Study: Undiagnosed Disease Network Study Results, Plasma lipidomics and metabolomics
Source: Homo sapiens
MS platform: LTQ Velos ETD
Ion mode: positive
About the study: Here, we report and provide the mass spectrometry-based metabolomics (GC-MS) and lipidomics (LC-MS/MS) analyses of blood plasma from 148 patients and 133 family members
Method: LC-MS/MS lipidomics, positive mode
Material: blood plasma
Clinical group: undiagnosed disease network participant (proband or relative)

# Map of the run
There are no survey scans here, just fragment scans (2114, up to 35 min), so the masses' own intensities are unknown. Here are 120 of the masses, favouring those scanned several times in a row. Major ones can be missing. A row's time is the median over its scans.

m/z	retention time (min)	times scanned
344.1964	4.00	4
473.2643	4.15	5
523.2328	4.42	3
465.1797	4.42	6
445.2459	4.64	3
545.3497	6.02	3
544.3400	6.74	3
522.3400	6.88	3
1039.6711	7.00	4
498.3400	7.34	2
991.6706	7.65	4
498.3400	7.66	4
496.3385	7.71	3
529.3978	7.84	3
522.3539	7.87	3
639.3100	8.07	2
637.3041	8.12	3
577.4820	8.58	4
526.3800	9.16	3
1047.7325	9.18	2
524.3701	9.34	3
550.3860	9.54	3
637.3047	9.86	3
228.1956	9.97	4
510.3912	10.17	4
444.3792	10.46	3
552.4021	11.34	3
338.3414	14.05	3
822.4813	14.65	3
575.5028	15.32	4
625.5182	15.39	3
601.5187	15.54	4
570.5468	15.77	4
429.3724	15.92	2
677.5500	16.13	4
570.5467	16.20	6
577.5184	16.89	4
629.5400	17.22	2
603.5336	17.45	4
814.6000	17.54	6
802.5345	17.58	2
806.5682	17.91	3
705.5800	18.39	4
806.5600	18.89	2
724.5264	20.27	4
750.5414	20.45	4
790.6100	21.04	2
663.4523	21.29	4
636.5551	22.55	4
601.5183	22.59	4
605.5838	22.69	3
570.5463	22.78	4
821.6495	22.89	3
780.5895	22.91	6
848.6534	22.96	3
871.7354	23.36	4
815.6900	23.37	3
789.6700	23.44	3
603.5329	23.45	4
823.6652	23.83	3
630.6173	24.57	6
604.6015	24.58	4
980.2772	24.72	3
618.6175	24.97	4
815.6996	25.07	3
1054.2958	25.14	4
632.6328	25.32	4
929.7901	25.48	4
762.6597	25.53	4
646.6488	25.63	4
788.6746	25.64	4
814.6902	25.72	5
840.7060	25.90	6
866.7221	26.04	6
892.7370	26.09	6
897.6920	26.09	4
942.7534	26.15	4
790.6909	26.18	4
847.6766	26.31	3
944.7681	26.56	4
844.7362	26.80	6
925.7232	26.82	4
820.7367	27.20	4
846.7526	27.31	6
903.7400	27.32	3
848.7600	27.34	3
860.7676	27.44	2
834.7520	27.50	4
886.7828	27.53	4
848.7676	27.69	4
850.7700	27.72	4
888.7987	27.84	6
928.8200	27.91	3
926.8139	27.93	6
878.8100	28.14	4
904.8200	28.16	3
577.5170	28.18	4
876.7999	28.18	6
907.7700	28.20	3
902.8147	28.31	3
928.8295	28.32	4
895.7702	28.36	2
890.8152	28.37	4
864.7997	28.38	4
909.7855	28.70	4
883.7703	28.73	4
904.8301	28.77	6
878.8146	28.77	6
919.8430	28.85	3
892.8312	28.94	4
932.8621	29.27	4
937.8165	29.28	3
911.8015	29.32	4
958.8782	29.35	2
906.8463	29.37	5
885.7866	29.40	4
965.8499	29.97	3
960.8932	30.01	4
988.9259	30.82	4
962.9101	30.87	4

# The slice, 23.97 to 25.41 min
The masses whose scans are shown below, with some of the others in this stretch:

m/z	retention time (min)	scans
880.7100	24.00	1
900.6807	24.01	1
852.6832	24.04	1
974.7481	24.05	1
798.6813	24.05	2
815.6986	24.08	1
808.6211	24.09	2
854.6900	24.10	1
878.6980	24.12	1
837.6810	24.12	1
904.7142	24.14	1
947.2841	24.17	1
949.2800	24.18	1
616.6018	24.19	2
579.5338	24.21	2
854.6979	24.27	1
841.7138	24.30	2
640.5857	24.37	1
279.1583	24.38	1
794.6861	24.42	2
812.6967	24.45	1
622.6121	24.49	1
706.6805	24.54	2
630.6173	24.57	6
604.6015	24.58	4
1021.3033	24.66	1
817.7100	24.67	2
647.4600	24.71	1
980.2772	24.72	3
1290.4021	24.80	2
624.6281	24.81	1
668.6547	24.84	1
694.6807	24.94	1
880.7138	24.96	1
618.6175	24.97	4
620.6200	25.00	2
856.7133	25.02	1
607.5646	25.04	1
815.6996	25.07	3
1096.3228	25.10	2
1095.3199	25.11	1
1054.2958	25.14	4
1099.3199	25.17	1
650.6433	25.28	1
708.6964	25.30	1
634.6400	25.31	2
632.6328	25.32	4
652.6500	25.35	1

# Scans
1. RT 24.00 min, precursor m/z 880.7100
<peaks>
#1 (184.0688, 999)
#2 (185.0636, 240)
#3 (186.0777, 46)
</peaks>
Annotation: Best ion formula, uncertain: C52H99NO7P+. This scan alone may not settle the call.

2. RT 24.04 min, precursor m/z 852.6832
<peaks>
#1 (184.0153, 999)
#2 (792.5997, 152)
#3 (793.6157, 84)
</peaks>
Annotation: Probably PC O-42:4, C50H94NO7P, as [M+H]+. This scan alone may not settle the call. Estimated probability 0.78.
Annotated peaks: 792.5997 C47H85O7P+• | 184.0153 C7H7NO3P+

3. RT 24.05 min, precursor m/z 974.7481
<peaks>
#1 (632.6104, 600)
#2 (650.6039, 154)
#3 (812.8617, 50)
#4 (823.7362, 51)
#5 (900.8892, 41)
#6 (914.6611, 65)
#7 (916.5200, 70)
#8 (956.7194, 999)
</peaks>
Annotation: Best ion formula, uncertain: C54H104NO13+. This scan alone may not settle the call. Estimated probability 0.72.
Annotated peaks: 956.7194 C54H100O13+• | 823.7362 C51H99O7+

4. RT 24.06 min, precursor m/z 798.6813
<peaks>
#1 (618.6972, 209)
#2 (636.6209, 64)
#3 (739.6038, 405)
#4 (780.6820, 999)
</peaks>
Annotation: The ion is C47H92NO8+. This scan alone may not settle the call.

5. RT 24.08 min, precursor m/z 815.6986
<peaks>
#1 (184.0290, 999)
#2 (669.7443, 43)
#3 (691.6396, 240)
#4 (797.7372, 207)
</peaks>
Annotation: Tentatively the lipid SM 42:1;O2 (C47H95N2O6P, [M+H]+). Estimated probability 0.69.
Annotated peaks: 184.0290 C8H9O3P+•

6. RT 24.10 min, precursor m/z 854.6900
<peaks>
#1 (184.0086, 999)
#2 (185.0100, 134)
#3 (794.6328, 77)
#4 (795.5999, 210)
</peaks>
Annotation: Best ion formula, uncertain: C50H95NO7P+. What was isolated is the M+2 isotope of that ion.

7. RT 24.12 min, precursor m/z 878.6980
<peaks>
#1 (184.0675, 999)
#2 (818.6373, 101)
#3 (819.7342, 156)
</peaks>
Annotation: Best ion formula, uncertain: C52H97NO7P+. This scan alone may not settle the call. Much of the strong signal is not assigned to this ion.

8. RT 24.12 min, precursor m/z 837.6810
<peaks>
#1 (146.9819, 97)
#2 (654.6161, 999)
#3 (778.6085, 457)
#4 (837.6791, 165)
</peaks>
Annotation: Appears at about the same time as scan 5, and the two masses fit one molecule, C47H95N2O6P, as [M+H]+ there and [M+Na]+ here. Probably SM 42:1;O2, C47H95N2O6P, as [M+Na]+. Estimated probability 0.83.
Annotated peaks: 837.6791 C47H95N2NaO6P+ (precursor) | 778.6085 C44H86NNaO6P+ loss of C3H9N | 146.9819 C2H5NaO4P+

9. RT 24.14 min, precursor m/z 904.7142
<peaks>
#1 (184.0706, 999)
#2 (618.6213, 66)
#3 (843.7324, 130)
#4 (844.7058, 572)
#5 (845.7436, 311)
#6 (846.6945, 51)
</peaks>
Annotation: Best ion formula, uncertain: C54H99NO7P+. This scan alone may not settle the call.

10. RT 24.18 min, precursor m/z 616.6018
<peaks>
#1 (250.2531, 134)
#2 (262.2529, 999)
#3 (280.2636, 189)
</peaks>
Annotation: The ion is C41H78NO2+. Estimated probability 0.99. Likely class: Fatty Acyls.
Annotated peaks: 280.2636 C18H34NO+ | 262.2529 C18H32N+ | 250.2531 C17H32N+

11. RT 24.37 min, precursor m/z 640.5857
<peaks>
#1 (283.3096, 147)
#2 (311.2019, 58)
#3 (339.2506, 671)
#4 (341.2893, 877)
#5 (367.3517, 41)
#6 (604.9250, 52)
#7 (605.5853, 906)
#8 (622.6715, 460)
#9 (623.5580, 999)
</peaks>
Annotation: Best ion formula, uncertain: C39H78NO5+.

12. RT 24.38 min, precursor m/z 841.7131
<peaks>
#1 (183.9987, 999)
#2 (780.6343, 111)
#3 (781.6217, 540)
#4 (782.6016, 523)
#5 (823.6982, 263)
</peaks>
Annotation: Best ion formula, uncertain: C49H98N2O6P+. This scan alone may not settle the call.

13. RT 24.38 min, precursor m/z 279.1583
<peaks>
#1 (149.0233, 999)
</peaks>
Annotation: Ion C16H23O4+, likely [M+H]+ of C16H22O4; structure open. Estimated probability 0.85. Likely class: Benzene and substituted derivatives.
Annotated peaks: 149.0233 C8H5O3+
Structure candidates for C16H22O4 [M+H]+, most likely first: Diisobutyl phthalate, CC(C)COC(=O)c1ccccc1C(=O)OCC(C)C: 23% | Dibutyl phthalate, CCCCOC(=O)c1ccccc1C(=O)OCCCC: 7% | Octyl hydrogen phthalate, CCCCCCCCOC(=O)c1ccccc1C(=O)O: 5% | none of these: 65%

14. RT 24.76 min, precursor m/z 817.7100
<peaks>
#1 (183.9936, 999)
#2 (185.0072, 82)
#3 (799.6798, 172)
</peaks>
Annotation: Best ion formula, uncertain: C47H98N2O6P+. This scan alone may not settle the call.

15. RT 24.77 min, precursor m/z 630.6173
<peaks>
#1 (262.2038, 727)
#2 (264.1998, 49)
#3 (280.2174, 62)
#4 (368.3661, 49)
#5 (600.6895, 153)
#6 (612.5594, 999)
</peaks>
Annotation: The ion is C42H80NO2+. This scan alone may not settle the call. Much of the strong signal is not assigned to this ion.

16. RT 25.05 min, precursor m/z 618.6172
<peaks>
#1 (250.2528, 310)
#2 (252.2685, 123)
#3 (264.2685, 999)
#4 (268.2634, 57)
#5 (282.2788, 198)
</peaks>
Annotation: Lipid: Cer 41:1;O2 (C41H81NO3, [M+H-H2O]+). Sum composition; the individual chains are not resolved.
Annotated peaks: 282.2788 C18H36NO+ | 268.2634 C17H34NO+ | 264.2685 C18H34N+ | 252.2685 C17H34N+ | 250.2528 C17H32N+

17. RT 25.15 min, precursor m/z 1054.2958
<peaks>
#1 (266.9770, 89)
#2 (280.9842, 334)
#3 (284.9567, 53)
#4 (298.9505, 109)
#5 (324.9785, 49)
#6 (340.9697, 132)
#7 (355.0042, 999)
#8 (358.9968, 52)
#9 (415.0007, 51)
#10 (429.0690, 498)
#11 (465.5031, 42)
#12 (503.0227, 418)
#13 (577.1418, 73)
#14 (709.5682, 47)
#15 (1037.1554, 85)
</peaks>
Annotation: Reads as siloxane background ion. This scan alone may not settle the call. Estimated probability 0.93.

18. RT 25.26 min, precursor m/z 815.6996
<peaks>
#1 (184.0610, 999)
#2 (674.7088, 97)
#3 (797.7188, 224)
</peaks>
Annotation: Best ion formula, uncertain: C47H96N2O6P+.

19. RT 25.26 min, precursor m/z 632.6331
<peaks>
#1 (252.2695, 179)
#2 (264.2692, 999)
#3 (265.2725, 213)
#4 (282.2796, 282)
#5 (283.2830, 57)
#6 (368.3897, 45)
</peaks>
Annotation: The ion is C42H82NO2+. Estimated probability 1.00. Likely class: Sphingolipids.
Annotated peaks: 368.3897 C24H50NO+ | 282.2796 C18H36NO+ | 264.2692 C18H34N+ | 252.2695 C17H34N+

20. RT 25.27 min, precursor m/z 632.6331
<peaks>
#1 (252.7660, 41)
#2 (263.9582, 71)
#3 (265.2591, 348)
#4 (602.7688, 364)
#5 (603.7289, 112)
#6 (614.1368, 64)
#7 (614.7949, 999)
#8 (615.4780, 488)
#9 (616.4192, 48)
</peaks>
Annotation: Reads as inorganic or metal-containing ion. Estimated probability 0.80.

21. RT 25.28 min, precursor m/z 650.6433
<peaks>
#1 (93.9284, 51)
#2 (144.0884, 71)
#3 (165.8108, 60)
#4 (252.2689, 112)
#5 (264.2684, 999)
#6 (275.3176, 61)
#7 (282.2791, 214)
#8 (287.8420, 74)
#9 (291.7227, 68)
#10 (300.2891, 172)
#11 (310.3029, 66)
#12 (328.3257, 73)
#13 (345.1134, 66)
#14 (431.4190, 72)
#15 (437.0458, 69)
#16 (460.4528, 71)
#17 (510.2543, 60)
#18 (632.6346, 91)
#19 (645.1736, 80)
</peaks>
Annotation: The fragments point to ceramide: Cer 18:1;O2/24:0, C42H83NO3, [M+H]+.
Annotated peaks: 632.6346 C42H82NO2+ loss of H2O | 300.2891 C18H38NO2+ | 282.2791 C18H36NO+ | 264.2684 C18H34N+ | 252.2689 C17H34N+

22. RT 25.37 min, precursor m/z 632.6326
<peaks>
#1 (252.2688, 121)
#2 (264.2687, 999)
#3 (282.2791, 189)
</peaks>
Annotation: Comes out with scan 21, and together they fit one molecule, C42H83NO3, as [M+H]+ there and [M+H-H2O]+ here. That would make the ion C42H82NO2+.
Annotated peaks: 282.2791 C18H36NO+ | 264.2687 C18H34N+ | 252.2688 C17H34N+

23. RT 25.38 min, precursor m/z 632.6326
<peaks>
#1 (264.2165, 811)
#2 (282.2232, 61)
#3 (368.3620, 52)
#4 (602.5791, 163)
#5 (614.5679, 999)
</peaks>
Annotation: Comes out with scan 21, and the two masses fit one molecule, C42H83NO3, as [M+H]+ there and [M+H-H2O]+ here. That would make the ion C42H82NO2+.

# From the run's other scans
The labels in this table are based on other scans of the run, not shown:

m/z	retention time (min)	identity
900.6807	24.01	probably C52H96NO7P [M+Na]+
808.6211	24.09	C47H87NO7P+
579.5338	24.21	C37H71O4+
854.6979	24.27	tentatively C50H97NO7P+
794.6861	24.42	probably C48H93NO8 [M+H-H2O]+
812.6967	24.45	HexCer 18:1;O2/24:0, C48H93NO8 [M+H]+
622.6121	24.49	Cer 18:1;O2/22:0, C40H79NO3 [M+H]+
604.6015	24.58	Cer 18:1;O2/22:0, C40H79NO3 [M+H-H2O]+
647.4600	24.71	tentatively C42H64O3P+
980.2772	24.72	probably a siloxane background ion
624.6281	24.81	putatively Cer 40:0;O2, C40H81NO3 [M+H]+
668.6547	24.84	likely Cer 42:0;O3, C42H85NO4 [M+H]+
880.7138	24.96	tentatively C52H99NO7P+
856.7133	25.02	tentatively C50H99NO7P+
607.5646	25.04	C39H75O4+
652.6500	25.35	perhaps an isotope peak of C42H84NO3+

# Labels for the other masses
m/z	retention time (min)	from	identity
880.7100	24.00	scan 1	tentatively C52H99NO7P+
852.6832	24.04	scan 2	likely PC O-42:4, C50H94NO7P [M+H]+
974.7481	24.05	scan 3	tentatively C54H104NO13+
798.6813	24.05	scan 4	probably C47H92NO8+
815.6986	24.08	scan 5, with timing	probably [M+H]+ of the molecule that gives 837.6810 (likely SM 42:1;O2)
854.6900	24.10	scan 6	perhaps an isotope peak of C50H95NO7P+
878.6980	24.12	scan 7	tentatively C52H97NO7P+ (the spectrum may be mixed)
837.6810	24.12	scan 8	likely SM 42:1;O2, C47H95N2O6P [M+Na]+
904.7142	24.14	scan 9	tentatively C54H99NO7P+
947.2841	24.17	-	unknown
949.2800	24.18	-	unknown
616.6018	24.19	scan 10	C41H78NO2+
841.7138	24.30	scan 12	tentatively C49H98N2O6P+
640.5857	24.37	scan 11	tentatively C39H78NO5+
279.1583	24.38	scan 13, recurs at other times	probably C16H22O4 [M+H]+ (perhaps background, or a peak's tail)
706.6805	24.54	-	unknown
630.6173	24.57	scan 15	probably C42H80NO2+ (the spectrum may be mixed)
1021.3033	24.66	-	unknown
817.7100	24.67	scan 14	tentatively C47H98N2O6P+
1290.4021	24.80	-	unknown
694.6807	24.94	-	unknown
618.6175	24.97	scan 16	Cer 41:1;O2, C41H81NO3 [M+H-H2O]+
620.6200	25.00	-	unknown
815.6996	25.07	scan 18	tentatively C47H96N2O6P+
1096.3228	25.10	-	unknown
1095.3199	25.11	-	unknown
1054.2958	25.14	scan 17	probably a siloxane background ion
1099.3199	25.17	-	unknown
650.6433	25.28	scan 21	Cer 18:1;O2/24:0, C42H83NO3 [M+H]+
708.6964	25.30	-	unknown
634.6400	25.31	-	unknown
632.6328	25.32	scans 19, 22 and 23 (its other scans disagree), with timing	probably [M+H-H2O]+ of the molecule that gives 650.6433 (Cer 18:1;O2/24:0)

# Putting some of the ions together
- At 24.12 min, 2 masses probably come from one molecule, likely SM 42:1;O2 (C47H95N2O6P): 837.6810 [M+Na]+ and 815.6986 [M+H]+.
- At 25.28 min, 2 masses probably come from one molecule, Cer 18:1;O2/24:0 (C42H83NO3): 650.6433 [M+H]+ and 632.6328 [M+H-H2O]+.